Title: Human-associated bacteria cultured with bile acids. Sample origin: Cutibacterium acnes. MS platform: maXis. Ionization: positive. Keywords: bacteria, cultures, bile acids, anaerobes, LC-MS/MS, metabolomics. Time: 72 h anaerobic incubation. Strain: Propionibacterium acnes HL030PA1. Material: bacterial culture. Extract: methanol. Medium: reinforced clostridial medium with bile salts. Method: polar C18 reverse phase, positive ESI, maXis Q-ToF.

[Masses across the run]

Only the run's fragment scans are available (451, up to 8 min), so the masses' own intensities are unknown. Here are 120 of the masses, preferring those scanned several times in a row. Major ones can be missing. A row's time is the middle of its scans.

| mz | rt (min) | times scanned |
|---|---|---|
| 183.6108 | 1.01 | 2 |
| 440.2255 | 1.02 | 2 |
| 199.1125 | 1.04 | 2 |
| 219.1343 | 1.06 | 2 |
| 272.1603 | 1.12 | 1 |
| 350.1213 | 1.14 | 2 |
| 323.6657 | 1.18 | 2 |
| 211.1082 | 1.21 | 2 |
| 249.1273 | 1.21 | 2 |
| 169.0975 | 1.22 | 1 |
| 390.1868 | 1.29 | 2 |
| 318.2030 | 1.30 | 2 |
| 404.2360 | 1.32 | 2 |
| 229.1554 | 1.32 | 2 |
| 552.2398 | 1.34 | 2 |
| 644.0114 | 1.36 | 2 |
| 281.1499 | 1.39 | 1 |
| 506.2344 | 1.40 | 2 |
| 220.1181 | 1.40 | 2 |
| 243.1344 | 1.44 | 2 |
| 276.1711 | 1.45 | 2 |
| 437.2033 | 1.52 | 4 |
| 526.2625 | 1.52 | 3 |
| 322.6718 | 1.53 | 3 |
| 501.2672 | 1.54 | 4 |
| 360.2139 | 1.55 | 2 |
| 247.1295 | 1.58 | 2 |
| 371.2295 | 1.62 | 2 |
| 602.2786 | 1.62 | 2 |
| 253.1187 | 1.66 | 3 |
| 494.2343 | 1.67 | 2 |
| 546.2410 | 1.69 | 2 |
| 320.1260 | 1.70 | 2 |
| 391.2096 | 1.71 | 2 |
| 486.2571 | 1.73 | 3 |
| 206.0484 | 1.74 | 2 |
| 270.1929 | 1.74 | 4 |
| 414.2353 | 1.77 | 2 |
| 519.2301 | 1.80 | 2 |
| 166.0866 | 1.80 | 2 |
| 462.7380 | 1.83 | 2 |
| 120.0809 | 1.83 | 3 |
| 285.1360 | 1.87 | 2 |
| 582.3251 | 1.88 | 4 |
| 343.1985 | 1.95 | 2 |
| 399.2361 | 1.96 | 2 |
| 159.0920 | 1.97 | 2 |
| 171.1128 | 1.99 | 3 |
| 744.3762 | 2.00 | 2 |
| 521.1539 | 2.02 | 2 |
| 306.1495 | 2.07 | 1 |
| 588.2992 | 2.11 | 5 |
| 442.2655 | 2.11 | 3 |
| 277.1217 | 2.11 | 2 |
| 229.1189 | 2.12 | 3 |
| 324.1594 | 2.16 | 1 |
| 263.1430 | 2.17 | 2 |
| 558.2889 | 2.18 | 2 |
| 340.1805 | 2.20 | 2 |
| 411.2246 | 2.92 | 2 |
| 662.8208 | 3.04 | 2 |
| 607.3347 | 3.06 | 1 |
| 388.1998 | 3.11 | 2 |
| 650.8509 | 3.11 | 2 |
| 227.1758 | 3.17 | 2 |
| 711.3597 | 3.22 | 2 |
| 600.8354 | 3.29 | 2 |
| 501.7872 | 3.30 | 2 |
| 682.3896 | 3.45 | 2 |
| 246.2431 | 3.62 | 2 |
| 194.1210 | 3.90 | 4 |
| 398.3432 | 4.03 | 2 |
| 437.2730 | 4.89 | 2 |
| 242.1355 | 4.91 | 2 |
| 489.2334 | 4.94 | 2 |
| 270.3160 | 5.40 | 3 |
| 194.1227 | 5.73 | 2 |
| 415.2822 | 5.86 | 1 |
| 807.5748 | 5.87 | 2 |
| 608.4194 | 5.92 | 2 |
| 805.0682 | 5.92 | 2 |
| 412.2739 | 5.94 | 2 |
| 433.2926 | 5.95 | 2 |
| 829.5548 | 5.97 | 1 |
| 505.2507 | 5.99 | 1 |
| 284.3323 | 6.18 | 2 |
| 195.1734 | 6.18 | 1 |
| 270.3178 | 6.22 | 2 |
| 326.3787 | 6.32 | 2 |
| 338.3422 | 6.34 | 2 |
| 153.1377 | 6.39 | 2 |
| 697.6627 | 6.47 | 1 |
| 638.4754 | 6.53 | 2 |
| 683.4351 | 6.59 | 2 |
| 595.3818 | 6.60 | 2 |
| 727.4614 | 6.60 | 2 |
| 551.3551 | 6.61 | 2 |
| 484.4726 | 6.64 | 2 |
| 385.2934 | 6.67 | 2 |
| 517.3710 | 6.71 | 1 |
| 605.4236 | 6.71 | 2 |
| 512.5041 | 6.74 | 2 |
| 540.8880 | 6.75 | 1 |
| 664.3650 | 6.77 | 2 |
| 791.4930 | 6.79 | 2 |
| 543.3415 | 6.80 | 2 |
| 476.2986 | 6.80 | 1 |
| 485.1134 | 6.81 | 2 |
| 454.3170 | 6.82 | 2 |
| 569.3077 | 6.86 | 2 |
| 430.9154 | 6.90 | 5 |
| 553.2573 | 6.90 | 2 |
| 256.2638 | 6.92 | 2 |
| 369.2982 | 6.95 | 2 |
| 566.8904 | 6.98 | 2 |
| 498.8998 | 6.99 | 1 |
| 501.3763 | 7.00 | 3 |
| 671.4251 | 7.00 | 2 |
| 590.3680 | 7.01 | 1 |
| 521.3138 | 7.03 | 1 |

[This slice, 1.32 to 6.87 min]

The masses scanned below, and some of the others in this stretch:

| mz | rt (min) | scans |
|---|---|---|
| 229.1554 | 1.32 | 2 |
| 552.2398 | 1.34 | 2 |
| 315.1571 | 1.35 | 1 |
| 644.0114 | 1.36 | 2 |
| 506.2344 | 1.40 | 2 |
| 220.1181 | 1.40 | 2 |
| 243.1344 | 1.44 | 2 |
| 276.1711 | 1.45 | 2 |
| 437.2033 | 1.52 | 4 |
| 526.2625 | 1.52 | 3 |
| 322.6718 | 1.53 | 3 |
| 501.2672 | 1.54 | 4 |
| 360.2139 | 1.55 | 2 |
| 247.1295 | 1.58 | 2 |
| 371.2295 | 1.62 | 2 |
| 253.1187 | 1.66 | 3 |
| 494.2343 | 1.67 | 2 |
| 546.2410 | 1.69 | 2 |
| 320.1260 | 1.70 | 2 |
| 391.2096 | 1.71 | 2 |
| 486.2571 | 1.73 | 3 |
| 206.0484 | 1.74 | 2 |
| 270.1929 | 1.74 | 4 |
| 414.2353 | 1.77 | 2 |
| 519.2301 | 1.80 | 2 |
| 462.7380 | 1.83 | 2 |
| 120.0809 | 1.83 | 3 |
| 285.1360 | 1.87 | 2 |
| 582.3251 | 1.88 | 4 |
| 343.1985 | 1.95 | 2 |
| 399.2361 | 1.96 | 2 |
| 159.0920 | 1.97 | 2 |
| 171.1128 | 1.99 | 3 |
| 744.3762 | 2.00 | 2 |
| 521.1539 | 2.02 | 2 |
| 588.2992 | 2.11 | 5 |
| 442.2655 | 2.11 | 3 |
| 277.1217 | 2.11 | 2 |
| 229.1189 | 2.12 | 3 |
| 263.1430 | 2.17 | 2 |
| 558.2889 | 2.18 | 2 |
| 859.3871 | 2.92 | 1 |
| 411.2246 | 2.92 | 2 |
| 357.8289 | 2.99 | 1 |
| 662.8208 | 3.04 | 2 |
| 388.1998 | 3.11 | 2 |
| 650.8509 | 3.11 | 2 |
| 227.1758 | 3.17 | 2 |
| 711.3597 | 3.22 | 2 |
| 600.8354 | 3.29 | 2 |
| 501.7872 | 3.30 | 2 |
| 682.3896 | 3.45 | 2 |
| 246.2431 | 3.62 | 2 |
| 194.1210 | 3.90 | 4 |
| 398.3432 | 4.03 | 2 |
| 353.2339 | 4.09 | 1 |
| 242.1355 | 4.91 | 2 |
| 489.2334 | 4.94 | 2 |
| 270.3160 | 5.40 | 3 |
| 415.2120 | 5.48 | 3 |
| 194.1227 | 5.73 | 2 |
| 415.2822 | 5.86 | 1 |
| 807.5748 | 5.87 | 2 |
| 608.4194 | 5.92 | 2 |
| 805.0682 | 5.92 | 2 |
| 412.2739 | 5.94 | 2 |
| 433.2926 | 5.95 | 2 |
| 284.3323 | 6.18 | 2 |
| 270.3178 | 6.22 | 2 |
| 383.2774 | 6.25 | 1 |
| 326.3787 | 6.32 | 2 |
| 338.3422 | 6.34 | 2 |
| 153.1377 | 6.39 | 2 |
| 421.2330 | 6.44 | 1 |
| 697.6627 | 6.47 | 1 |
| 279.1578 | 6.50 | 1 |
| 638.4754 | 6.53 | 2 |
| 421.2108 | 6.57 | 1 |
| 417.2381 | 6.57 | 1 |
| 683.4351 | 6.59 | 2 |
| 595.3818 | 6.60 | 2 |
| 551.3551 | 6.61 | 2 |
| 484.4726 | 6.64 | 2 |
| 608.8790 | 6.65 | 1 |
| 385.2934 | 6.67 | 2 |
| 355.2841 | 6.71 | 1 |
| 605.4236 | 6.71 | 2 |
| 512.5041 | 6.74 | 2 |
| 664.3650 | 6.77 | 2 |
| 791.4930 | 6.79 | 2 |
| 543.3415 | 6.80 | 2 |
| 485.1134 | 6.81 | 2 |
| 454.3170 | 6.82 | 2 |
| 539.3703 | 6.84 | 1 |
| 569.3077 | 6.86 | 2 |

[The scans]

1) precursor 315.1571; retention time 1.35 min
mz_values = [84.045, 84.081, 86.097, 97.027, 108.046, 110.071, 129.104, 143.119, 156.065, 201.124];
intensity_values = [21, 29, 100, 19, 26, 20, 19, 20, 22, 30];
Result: Tentative composition C14H23N2O6+. A better scan would help confirm this. (p = 0.59).
Peak formulas, by exact mass: m/z 84.045 C4H6NO+; m/z 84.081 C5H10N+; m/z 86.097 C5H12N+; m/z 143.119 C7H15N2O+; m/z 156.065 C7H10NO3+; m/z 201.124 C9H17N2O3+

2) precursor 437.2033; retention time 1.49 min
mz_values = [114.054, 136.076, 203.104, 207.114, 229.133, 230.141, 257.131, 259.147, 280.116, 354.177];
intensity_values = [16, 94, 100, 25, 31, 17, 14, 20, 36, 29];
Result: C20H29N4O7+; most likely C20H28N4O7 as [M+H]+. No structure assigned. (p = 0.94). Class: Polypeptides.
Peak formulas, by exact mass: m/z 114.054 C5H8NO2+; m/z 136.076 C8H10NO+; m/z 203.104 C8H15N2O4+; m/z 207.114 C11H15N2O2+; m/z 229.133 C14H17N2O+; m/z 230.141 C14H18N2O+•; m/z 354.177 C17H26N2O6+•

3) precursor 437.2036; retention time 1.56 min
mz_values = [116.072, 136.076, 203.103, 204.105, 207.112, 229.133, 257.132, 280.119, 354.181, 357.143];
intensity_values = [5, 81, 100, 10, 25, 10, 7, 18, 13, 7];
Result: C20H29N4O7+; most likely C20H28N4O7 as [M+H]+. No structure assigned. (p = 0.97). Class: Polypeptides.
Peak formulas, by exact mass: m/z 136.076 C8H10NO+; m/z 203.103 C8H15N2O4+; m/z 207.112 C11H15N2O2+; m/z 229.133 C14H17N2O+; m/z 280.119 C14H18NO5+; m/z 357.143 C19H21N2O5+

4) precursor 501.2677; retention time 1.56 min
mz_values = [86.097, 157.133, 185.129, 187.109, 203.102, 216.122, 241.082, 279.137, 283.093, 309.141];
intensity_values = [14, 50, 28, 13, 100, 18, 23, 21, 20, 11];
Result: C21H37N6O8+; most likely C21H36N6O8 as [M+H]+. No structure assigned. (p = 0.90). Class: Polypeptides.
Peak formulas, by exact mass: m/z 86.097 C5H12N+; m/z 157.133 C8H17N2O+; m/z 185.129 C9H17N2O2+; m/z 203.102 C8H15N2O4+; m/z 216.122 C10H18NO4+; m/z 283.093 C12H15N2O6+; m/z 309.141 C10H21N4O7+

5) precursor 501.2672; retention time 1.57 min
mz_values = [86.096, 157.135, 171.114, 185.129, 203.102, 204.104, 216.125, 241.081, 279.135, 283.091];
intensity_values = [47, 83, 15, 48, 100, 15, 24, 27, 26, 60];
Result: C21H37N6O8+; most likely C21H36N6O8 as [M+H]+. No structure assigned. (p = 0.95). Class: Polypeptides.
Peak formulas, by exact mass: m/z 86.096 C5H12N+; m/z 185.129 C9H17N2O2+; m/z 203.102 C8H15N2O4+; m/z 241.081 C10H13N2O5+; m/z 279.135 C14H19N2O4+; m/z 283.091 C12H15N2O6+
Candidates for C21H36N6O8 [M+H]+, with the chance of each: CC(C)CC(NC(=O)C(C)N)C(=O)NC(CC(N)=O)C(=O)N1CCCC1C(=O)NC(CO)C(=O)O (in silico): 10%; none of these: 90%

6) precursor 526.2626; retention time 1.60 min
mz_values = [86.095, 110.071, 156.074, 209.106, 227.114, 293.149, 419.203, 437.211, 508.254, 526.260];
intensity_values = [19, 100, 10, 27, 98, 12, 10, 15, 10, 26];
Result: C22H36N7O8+; most likely C22H35N7O8 as [M+H]+. No structure assigned. (p = 0.95). Class: Polypeptides.
Peak formulas, by exact mass: m/z 86.095 C5H12N+; m/z 110.071 C5H8N3+; m/z 209.106 C14H13N2+; m/z 227.114 C9H15N4O3+; m/z 293.149 C15H21N2O4+; m/z 419.203 C19H27N6O5+; m/z 508.254 C22H34N7O7+ (H2O lost); m/z 526.260 C22H36N7O8+ (precursor)
Candidates for C22H35N7O8 [M+H]+, with the chance of each: CCC(C)C(NC(=O)CNC(=O)C(N)CCC(=O)O)C(=O)NC(Cc1cnc[nH]1)C(=O)NC(C)C(=O)O (in silico): 14%; CC(C)CC(NC(=O)CNC(=O)C(N)CCC(=O)O)C(=O)NC(Cc1cnc[nH]1)C(=O)NC(C)C(=O)O: 8%; none of these: 78%

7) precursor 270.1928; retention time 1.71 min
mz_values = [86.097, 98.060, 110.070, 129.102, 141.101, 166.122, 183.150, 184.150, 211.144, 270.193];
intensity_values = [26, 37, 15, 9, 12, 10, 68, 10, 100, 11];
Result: C12H24N5O2+; most likely C12H23N5O2 as [M+H]+. No structure assigned. (p = 0.95). Class: Carboxylic acids and derivatives.
Peak formulas, by exact mass: m/z 86.097 C5H12N+; m/z 98.060 C5H8NO+; m/z 129.102 C6H13N2O+; m/z 141.101 C7H13N2O+; m/z 166.122 C10H16NO+; m/z 183.150 C10H19N2O+ (C2H5N3O lost); m/z 211.144 C11H19N2O2+ (CH5N3 lost); m/z 270.193 C12H24N5O2+ (precursor)
Candidates for C12H23N5O2 [M+H]+, with the chance of each: cyclo(L-Leu-Arg), CC(C)CC1NC(=O)C(CCCNC(=N)N)NC1=O: 49%; CCC(C)C1NC(=O)C(CCCNC(=N)N)NC1=O (in silico): 8%; none of these: 43%

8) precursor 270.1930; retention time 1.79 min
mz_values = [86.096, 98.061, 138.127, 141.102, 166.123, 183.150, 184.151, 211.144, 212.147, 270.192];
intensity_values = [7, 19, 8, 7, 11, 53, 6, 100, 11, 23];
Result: C12H24N5O2+; most likely C12H23N5O2 as [M+H]+. No structure assigned. (p = 0.97). Class: Carboxylic acids and derivatives.
Peak formulas, by exact mass: m/z 86.096 C5H12N+; m/z 98.061 C5H8NO+; m/z 138.127 C9H16N+; m/z 141.102 C7H13N2O+; m/z 166.123 C10H16NO+; m/z 183.150 C10H19N2O+ (C2H5N3O lost); m/z 211.144 C11H19N2O2+ (CH5N3 lost); m/z 270.192 C12H24N5O2+ (precursor)
Candidates for C12H23N5O2 [M+H]+, with the chance of each: cyclo(L-Leu-Arg), CC(C)CC1NC(=O)C(CCCNC(=N)N)NC1=O: 44%; CCC(C)C1NC(=O)C(CCCNC(=N)N)NC1=O (in silico): 7%; none of these: 49%

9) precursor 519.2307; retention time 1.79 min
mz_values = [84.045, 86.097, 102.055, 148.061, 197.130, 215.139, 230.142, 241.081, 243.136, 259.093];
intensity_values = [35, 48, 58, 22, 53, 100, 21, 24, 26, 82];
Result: C21H35N4O11+; most likely C21H34N4O11 as [M+H]+. No structure assigned. (p = 0.95). Class: Polypeptides.
Peak formulas, by exact mass: m/z 84.045 C4H6NO+; m/z 86.097 C5H12N+; m/z 102.055 C4H8NO2+; m/z 148.061 C5H10NO4+; m/z 215.139 C10H19N2O3+; m/z 230.142 C14H18N2O+•; m/z 241.081 C10H13N2O5+; m/z 243.136 C14H17N3O+•; m/z 259.093 C10H15N2O6+
Candidates for C21H34N4O11 [M+H]+, with the chance of each: CC(C)CC(NC(=O)C(N)CCC(=O)O)C(=O)NC(CCC(=O)O)C(=O)NC(CCC(=O)O)C(=O)O (in silico): 9%; CCC(C)C(NC(=O)C(N)CCC(=O)O)C(=O)NC(CCC(=O)O)C(=O)NC(CCC(=O)O)C(=O)O (in silico): 4%; none of these: 87%

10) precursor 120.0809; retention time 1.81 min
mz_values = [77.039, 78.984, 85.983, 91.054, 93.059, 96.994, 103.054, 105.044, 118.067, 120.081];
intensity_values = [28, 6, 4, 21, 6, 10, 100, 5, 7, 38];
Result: Composition C8H10N+; not identified further. Possibly formed in the source. (p = 1.00).
Peak formulas, by exact mass: m/z 77.039 C6H5+ (C2H5N lost); m/z 91.054 C7H7+ (CH3N lost); m/z 103.054 C8H7+ (NH3 lost); m/z 120.081 C8H10N+ (precursor)

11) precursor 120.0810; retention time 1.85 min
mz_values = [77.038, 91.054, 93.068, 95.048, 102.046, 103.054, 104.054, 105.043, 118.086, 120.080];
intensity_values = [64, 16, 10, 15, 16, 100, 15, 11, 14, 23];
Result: Composition C8H10N+; not identified further. Possibly formed in the source. (p = 1.00).
Peak formulas, by exact mass: m/z 77.038 C6H5+ (C2H5N lost); m/z 91.054 C7H7+ (CH3N lost); m/z 102.046 C8H6+•; m/z 103.054 C8H7+ (NH3 lost); m/z 120.080 C8H10N+ (precursor)

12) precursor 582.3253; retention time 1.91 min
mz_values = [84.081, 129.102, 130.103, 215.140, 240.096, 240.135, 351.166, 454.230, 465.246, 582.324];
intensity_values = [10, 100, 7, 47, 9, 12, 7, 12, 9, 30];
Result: C26H44N7O8+; most likely C26H43N7O8 as [M+H]+. No structure assigned. (p = 0.95). Class: Polypeptides.
Peak formulas, by exact mass: m/z 84.081 C5H10N+; m/z 129.102 C6H13N2O+; m/z 215.140 C10H19N2O3+; m/z 351.166 C16H23N4O5+; m/z 454.230 C20H32N5O7+; m/z 582.324 C26H44N7O8+ (precursor)

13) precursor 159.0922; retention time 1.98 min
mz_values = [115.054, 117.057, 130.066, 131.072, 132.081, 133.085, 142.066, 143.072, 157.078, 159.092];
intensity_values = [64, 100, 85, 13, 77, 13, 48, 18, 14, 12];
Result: C10H11N2+; most likely C10H10N2 as [M+H]+. No structure assigned. (p = 0.94). Class: Indoles and derivatives.
Peak formulas, by exact mass: m/z 115.054 C9H7+ (CH4N2 lost); m/z 117.057 C8H7N+•; m/z 130.066 C9H8N+ (CH3N lost); m/z 131.072 C9H9N+•; m/z 132.081 C9H10N+ (HCN lost); m/z 142.066 C10H8N+ (NH3 lost); m/z 143.072 C10H9N+•; m/z 159.092 C10H11N2+ (precursor)
Candidates for C10H10N2 [M+H]+, with the chance of each: 1,2,3,4-tetrahydropyrrolo[2,3-b]indole, c1ccc2c3c([nH]c2c1)NCC3: 39%; 3-(aziridin-2-yl)-1H-indole, c1ccc2c(C3CN3)c[nH]c2c1: 10%; 2-(1H-indol-3-yl)ethanimine, N=CCc1c[nH]c2ccccc12: 6%; none of these: 45%

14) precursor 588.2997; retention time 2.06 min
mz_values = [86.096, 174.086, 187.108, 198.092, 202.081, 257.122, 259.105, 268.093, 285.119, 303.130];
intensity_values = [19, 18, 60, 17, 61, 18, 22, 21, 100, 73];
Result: C24H42N7O10+; most likely C24H41N7O10 as [M+H]+. No structure assigned. (p = 0.91).
Peak formulas, by exact mass: m/z 86.096 C5H12N+; m/z 187.108 C8H15N2O3+; m/z 198.092 C13H12NO+; m/z 257.122 C9H21O8+; m/z 303.130 C11H19N4O6+

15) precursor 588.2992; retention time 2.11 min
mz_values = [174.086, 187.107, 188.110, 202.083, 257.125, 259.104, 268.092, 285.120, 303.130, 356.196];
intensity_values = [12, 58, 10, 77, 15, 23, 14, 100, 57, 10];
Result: C24H42N7O10+; most likely C24H41N7O10 as [M+H]+. No structure assigned. (p = 0.93). Class: Carboxylic acids and derivatives.
Peak formulas, by exact mass: m/z 187.107 C8H15N2O3+; m/z 257.125 C10H17N4O4+; m/z 259.104 C9H15N4O5+; m/z 268.092 C11H14N3O5+; m/z 285.120 C11H17N4O5+

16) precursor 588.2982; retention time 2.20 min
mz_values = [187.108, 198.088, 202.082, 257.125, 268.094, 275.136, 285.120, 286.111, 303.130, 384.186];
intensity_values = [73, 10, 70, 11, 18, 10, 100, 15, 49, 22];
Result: C24H42N7O10+; most likely C24H41N7O10 as [M+H]+. No structure assigned. (p = 0.95). Class: Carboxylic acids and derivatives.
Peak formulas, by exact mass: m/z 187.108 C8H15N2O3+; m/z 202.082 C7H12N3O4+; m/z 285.120 C11H17N4O5+

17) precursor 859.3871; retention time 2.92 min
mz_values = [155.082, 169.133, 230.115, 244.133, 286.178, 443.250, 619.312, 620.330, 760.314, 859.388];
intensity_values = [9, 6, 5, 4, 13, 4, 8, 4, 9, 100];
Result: No formula scored well. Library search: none.

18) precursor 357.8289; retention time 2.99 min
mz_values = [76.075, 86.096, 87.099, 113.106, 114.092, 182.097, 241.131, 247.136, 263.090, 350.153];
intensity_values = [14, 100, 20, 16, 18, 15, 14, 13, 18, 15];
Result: Small ions: 114.092 C6H12NO+, 86.096 C5H12N+, 76.075 C3H10NO+. Possible markers: 86.096 (leucine or isoleucine immonium). No formula scored well. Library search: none.

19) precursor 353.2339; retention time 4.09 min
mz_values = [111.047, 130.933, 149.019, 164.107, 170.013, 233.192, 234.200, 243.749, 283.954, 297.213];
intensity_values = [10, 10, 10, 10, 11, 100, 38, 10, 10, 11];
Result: Tentative composition C20H33O5+. A better scan would help confirm this.

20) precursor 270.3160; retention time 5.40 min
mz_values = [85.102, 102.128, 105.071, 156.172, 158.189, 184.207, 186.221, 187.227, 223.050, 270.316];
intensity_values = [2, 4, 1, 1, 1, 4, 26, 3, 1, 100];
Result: Composition C18H40N+; not identified further. (p = 1.00). Class: Organonitrogen compounds.
Peak formulas, by exact mass: m/z 85.102 C6H13+; m/z 102.128 C6H16N+; m/z 184.207 C12H26N+ (C6H14 lost); m/z 186.221 C12H28N+ (C6H12 lost); m/z 270.316 C18H40N+ (precursor)

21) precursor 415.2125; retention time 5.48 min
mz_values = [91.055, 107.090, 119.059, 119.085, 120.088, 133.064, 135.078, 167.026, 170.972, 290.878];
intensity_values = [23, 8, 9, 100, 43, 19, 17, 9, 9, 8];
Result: Composition C24H31O6+; not identified further. (p = 0.90).
Peak formulas, by exact mass: m/z 119.085 C9H11+; m/z 133.064 C9H9O+
Candidates, with the chance of each: Gelomulide O, CC(=O)OC1CC(OC(C)=O)C2(C)C(CCC34OC3C3=C(C)C(=O)OC3CC42)C1(C)C as [M+H-H2O]+: 8%; Dimethyldibenzylidene sorbitol, Cc1ccc(C2OC3COC(c4ccc(C)c(C)c4)OC3C(C(O)CO)O2)cc1C as [M+H]+: 4%; none of these: 88%

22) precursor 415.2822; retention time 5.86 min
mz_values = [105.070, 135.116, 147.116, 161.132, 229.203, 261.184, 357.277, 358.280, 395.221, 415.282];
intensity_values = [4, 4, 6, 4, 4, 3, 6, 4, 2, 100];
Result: Tentatively ChenoDeoxyCholic acid, CC(CCC(=O)O)C1CCC2C3C(O)CC4CC(O)CCC4(C)C3CCC12C or a related isomer (C24H40O4, [M+Na]+).

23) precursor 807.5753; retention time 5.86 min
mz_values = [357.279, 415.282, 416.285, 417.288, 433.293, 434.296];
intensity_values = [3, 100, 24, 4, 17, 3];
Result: Elutes with scan 22, and together they fit one molecule, C24H40O4, as [M+Na]+ there and [2M+Na]+ here. So this ion is probably C48H80NaO8+.

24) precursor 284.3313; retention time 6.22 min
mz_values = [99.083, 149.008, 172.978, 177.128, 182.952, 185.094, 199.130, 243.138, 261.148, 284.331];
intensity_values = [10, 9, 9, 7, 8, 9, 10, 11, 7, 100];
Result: Tentative composition C19H42N+. A better scan would help confirm this.

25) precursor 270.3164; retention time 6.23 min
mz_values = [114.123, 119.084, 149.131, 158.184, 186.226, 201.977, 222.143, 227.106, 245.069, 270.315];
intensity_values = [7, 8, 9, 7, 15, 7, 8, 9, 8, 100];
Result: Tentative composition C18H40N+.

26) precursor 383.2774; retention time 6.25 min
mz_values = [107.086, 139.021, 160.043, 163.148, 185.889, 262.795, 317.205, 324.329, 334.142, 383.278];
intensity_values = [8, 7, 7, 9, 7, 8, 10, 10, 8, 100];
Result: Tentative composition C20H40NaO5+. This ion alone may not settle the call.

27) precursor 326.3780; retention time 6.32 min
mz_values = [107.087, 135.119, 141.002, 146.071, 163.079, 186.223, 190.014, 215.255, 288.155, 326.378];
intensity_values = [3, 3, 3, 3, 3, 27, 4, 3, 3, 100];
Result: Tentative composition C22H48N+.

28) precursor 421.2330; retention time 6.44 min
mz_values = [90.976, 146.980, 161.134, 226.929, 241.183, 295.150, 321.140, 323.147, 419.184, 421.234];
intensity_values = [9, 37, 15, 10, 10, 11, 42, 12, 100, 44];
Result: Composition C18H39NaO7P+; not identified further. A better scan would help confirm this. Some main peaks are unassigned, so the spectrum may be mixed.

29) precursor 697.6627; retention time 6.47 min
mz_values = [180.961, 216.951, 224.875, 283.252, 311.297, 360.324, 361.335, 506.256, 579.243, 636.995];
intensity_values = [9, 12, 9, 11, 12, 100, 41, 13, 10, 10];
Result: Tentative composition C44H86N2NaO2+. A better scan would help confirm this. (p = 0.73).
Peak formulas, by exact mass: m/z 361.335 C24H43NO+•

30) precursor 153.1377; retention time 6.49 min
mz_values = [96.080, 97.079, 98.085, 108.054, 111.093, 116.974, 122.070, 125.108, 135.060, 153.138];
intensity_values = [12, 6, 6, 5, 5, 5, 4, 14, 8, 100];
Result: Composition C9H17N2+; not identified further. A better scan would help confirm this.

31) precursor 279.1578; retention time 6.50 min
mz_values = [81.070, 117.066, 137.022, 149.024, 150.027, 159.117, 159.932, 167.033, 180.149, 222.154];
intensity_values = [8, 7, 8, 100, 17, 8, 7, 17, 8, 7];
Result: Composition C16H23O4+; not identified further. A better scan would help confirm this.

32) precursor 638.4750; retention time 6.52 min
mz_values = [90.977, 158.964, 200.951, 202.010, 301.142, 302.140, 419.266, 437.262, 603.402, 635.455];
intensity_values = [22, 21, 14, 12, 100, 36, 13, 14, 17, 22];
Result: Tentative composition C33H69NO8P+. A better scan would help confirm this.

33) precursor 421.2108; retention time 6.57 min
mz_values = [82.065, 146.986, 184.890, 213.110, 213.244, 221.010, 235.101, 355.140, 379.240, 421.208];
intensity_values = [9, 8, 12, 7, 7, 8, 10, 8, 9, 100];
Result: Tentative composition C23H30N2NaO4+. A better scan would help confirm this.

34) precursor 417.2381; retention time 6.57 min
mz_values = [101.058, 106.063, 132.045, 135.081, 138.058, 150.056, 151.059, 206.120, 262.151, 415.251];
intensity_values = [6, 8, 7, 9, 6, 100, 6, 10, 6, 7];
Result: Tentative composition C23H33N2O5+. A better scan would help confirm this. (p = 0.78).
Peak formulas, by exact mass: m/z 132.045 C8H6NO+; m/z 135.081 C9H11O+; m/z 150.056 C8H8NO2+

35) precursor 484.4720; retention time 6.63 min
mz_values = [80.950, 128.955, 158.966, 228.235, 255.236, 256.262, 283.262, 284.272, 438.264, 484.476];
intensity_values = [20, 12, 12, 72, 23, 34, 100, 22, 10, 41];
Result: Tentative composition C30H62NO3+. (p = 0.82).
Peak formulas, by exact mass: m/z 256.262 C16H34NO+; m/z 283.262 C18H35O2+; m/z 484.476 C30H62NO3+ (precursor)

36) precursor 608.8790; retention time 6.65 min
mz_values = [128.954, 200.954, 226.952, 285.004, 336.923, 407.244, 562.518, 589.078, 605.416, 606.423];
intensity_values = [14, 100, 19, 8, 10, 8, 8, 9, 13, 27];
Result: Reads as inorganic or metal-containing ion. A better scan would help confirm this. (p = 0.62)

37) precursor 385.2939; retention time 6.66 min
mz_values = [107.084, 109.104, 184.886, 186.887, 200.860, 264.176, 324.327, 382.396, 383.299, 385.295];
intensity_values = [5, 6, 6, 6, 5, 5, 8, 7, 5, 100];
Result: Reads as siloxane background ion. A better scan would help confirm this. (p = 0.89)

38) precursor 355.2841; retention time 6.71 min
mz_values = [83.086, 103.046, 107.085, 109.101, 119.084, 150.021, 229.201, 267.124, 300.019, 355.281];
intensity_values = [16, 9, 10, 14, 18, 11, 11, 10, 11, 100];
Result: Small ions: 109.101 C8H13+, 107.085 C8H11+, 83.086 C6H11+. No formula scored well. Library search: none.

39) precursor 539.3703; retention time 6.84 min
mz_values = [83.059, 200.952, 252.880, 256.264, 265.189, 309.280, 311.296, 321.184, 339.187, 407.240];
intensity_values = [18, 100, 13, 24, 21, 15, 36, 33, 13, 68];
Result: Tentative composition C29H51N2O7+. This ion alone may not settle the call.

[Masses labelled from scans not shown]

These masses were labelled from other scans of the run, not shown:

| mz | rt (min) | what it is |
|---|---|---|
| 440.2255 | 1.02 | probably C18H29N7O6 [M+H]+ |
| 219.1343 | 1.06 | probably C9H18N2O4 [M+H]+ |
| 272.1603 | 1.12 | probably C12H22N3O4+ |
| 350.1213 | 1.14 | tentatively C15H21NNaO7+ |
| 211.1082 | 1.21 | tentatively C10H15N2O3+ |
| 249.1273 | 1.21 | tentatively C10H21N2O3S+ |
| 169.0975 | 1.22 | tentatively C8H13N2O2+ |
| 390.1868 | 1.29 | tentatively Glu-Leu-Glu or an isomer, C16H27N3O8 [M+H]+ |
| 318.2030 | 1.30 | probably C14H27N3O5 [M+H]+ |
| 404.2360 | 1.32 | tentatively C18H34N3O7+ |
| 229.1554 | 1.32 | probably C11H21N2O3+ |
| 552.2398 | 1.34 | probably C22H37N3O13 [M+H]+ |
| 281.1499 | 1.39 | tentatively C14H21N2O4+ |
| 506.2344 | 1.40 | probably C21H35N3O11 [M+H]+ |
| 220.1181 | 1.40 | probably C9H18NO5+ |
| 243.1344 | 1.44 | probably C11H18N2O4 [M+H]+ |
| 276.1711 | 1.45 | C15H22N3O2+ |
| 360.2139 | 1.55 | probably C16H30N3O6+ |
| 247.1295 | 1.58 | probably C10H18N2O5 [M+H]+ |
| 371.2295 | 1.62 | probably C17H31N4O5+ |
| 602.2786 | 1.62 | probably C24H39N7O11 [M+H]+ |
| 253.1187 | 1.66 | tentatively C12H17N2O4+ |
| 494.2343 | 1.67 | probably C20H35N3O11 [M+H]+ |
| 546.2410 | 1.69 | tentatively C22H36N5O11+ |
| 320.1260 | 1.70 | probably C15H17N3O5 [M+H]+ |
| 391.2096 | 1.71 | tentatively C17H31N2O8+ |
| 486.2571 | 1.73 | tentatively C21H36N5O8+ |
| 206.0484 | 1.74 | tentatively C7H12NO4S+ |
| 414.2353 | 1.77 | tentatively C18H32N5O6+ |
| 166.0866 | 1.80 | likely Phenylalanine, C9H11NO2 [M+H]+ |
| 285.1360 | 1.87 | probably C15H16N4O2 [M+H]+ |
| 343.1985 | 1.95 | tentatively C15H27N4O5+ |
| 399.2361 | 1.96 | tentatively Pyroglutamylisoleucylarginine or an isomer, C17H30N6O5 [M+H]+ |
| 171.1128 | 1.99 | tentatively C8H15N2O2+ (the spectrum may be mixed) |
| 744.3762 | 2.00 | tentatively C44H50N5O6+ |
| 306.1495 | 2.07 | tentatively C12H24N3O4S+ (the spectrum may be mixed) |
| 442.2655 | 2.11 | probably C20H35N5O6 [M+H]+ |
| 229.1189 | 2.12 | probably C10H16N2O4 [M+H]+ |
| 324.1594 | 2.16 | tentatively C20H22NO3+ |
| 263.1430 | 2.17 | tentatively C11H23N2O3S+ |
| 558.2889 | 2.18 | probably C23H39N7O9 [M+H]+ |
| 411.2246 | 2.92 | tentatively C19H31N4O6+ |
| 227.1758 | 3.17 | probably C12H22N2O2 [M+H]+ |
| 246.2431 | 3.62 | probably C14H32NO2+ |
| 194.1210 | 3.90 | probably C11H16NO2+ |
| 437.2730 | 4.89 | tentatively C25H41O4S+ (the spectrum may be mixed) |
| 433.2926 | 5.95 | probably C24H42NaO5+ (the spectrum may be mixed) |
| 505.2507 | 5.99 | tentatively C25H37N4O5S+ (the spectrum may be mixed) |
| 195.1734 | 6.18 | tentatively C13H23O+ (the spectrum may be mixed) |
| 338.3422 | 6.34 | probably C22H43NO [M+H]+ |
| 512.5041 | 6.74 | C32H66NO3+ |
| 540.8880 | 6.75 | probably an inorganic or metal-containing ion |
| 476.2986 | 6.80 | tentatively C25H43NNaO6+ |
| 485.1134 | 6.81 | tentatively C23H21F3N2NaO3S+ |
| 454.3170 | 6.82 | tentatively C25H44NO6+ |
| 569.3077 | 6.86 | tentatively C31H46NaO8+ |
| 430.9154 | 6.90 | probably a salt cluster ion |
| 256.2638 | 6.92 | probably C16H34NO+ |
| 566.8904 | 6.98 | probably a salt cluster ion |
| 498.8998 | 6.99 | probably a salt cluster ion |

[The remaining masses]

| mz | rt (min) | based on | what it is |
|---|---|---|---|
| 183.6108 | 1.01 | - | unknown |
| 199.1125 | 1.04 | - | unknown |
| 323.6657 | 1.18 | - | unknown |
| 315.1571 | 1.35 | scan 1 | tentatively C14H23N2O6+ |
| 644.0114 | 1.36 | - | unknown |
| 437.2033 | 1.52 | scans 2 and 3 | probably C20H28N4O7 [M+H]+ |
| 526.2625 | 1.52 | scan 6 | probably C22H35N7O8 [M+H]+ |
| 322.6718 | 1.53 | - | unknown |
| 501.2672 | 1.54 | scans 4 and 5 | probably C21H36N6O8 [M+H]+ |
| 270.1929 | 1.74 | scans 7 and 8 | probably C12H23N5O2 [M+H]+ |
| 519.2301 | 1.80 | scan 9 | probably C21H34N4O11 [M+H]+ |
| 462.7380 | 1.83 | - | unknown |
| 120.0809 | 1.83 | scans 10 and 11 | C8H10N+ |
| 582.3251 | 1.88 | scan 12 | probably C26H43N7O8 [M+H]+ |
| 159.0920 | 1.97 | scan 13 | probably C10H10N2 [M+H]+ |
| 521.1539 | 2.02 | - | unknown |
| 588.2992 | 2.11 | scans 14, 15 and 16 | probably C24H41N7O10 [M+H]+ |
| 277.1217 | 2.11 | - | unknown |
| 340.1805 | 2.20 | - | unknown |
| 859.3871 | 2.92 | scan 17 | unknown |
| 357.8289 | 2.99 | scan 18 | unknown |
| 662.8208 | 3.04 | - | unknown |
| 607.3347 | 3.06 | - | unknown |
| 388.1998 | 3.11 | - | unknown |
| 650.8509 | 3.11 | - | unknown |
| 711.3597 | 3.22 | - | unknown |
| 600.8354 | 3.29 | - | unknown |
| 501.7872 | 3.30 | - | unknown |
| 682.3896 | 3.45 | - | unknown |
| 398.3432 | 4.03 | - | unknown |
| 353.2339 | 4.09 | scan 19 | tentatively C20H33O5+ |
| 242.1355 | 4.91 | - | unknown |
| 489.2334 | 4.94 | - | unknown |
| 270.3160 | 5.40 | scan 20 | C18H40N+ |
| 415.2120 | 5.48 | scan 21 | C24H31O6+ |
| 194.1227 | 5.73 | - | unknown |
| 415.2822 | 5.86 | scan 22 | tentatively ChenoDeoxyCholic acid or an isomer, C24H40O4 [M+Na]+ |
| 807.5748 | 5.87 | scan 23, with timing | probably [2M+Na]+ of the molecule that gives 415.2822 (tentatively ChenoDeoxyCholic acid or an isomer) |
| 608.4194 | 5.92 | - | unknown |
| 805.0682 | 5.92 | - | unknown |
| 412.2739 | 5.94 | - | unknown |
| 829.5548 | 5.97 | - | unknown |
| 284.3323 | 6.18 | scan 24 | tentatively C19H42N+ |
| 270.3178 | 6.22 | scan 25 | tentatively C18H40N+ |
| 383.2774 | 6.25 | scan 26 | tentatively C20H40NaO5+ |
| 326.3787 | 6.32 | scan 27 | tentatively C22H48N+ |
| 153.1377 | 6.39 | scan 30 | probably C9H17N2+ |
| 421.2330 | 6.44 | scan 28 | probably C18H39NaO7P+ (the spectrum may be mixed) |
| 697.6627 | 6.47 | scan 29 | tentatively C44H86N2NaO2+ |
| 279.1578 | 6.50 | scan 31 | probably C16H23O4+ |
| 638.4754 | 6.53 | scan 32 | tentatively C33H69NO8P+ |
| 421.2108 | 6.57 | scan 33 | tentatively C23H30N2NaO4+ |
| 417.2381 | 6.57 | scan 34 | tentatively C23H33N2O5+ |
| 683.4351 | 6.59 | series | probably an ethoxylated polymer, in a series 44.026 Da apart in neutral mass |
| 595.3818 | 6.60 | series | probably an ethoxylated polymer, in a series 44.026 Da apart in neutral mass |
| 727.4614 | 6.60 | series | probably an ethoxylated polymer, in a series 44.026 Da apart in neutral mass |
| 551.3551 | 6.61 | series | probably an ethoxylated polymer, in a series 44.026 Da apart in neutral mass |
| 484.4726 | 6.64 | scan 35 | tentatively C30H62NO3+ |
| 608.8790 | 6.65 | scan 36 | probably an inorganic or metal-containing ion |
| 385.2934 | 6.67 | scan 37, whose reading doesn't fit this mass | unknown |
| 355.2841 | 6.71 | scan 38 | unknown |
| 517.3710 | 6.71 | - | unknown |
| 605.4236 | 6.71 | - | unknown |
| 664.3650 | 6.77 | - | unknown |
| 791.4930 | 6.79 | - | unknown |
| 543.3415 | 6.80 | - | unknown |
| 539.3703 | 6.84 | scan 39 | tentatively C29H51N2O7+ |
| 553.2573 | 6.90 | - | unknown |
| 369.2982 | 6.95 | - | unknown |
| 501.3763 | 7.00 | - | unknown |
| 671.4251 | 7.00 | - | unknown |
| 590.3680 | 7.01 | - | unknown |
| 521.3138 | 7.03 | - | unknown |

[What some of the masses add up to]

- At 5.86 min, 2 masses probably come from one molecule, tentatively ChenoDeoxyCholic acid or an isomer (C24H40O4): 415.2822 [M+Na]+ and 807.5748 [2M+Na]+.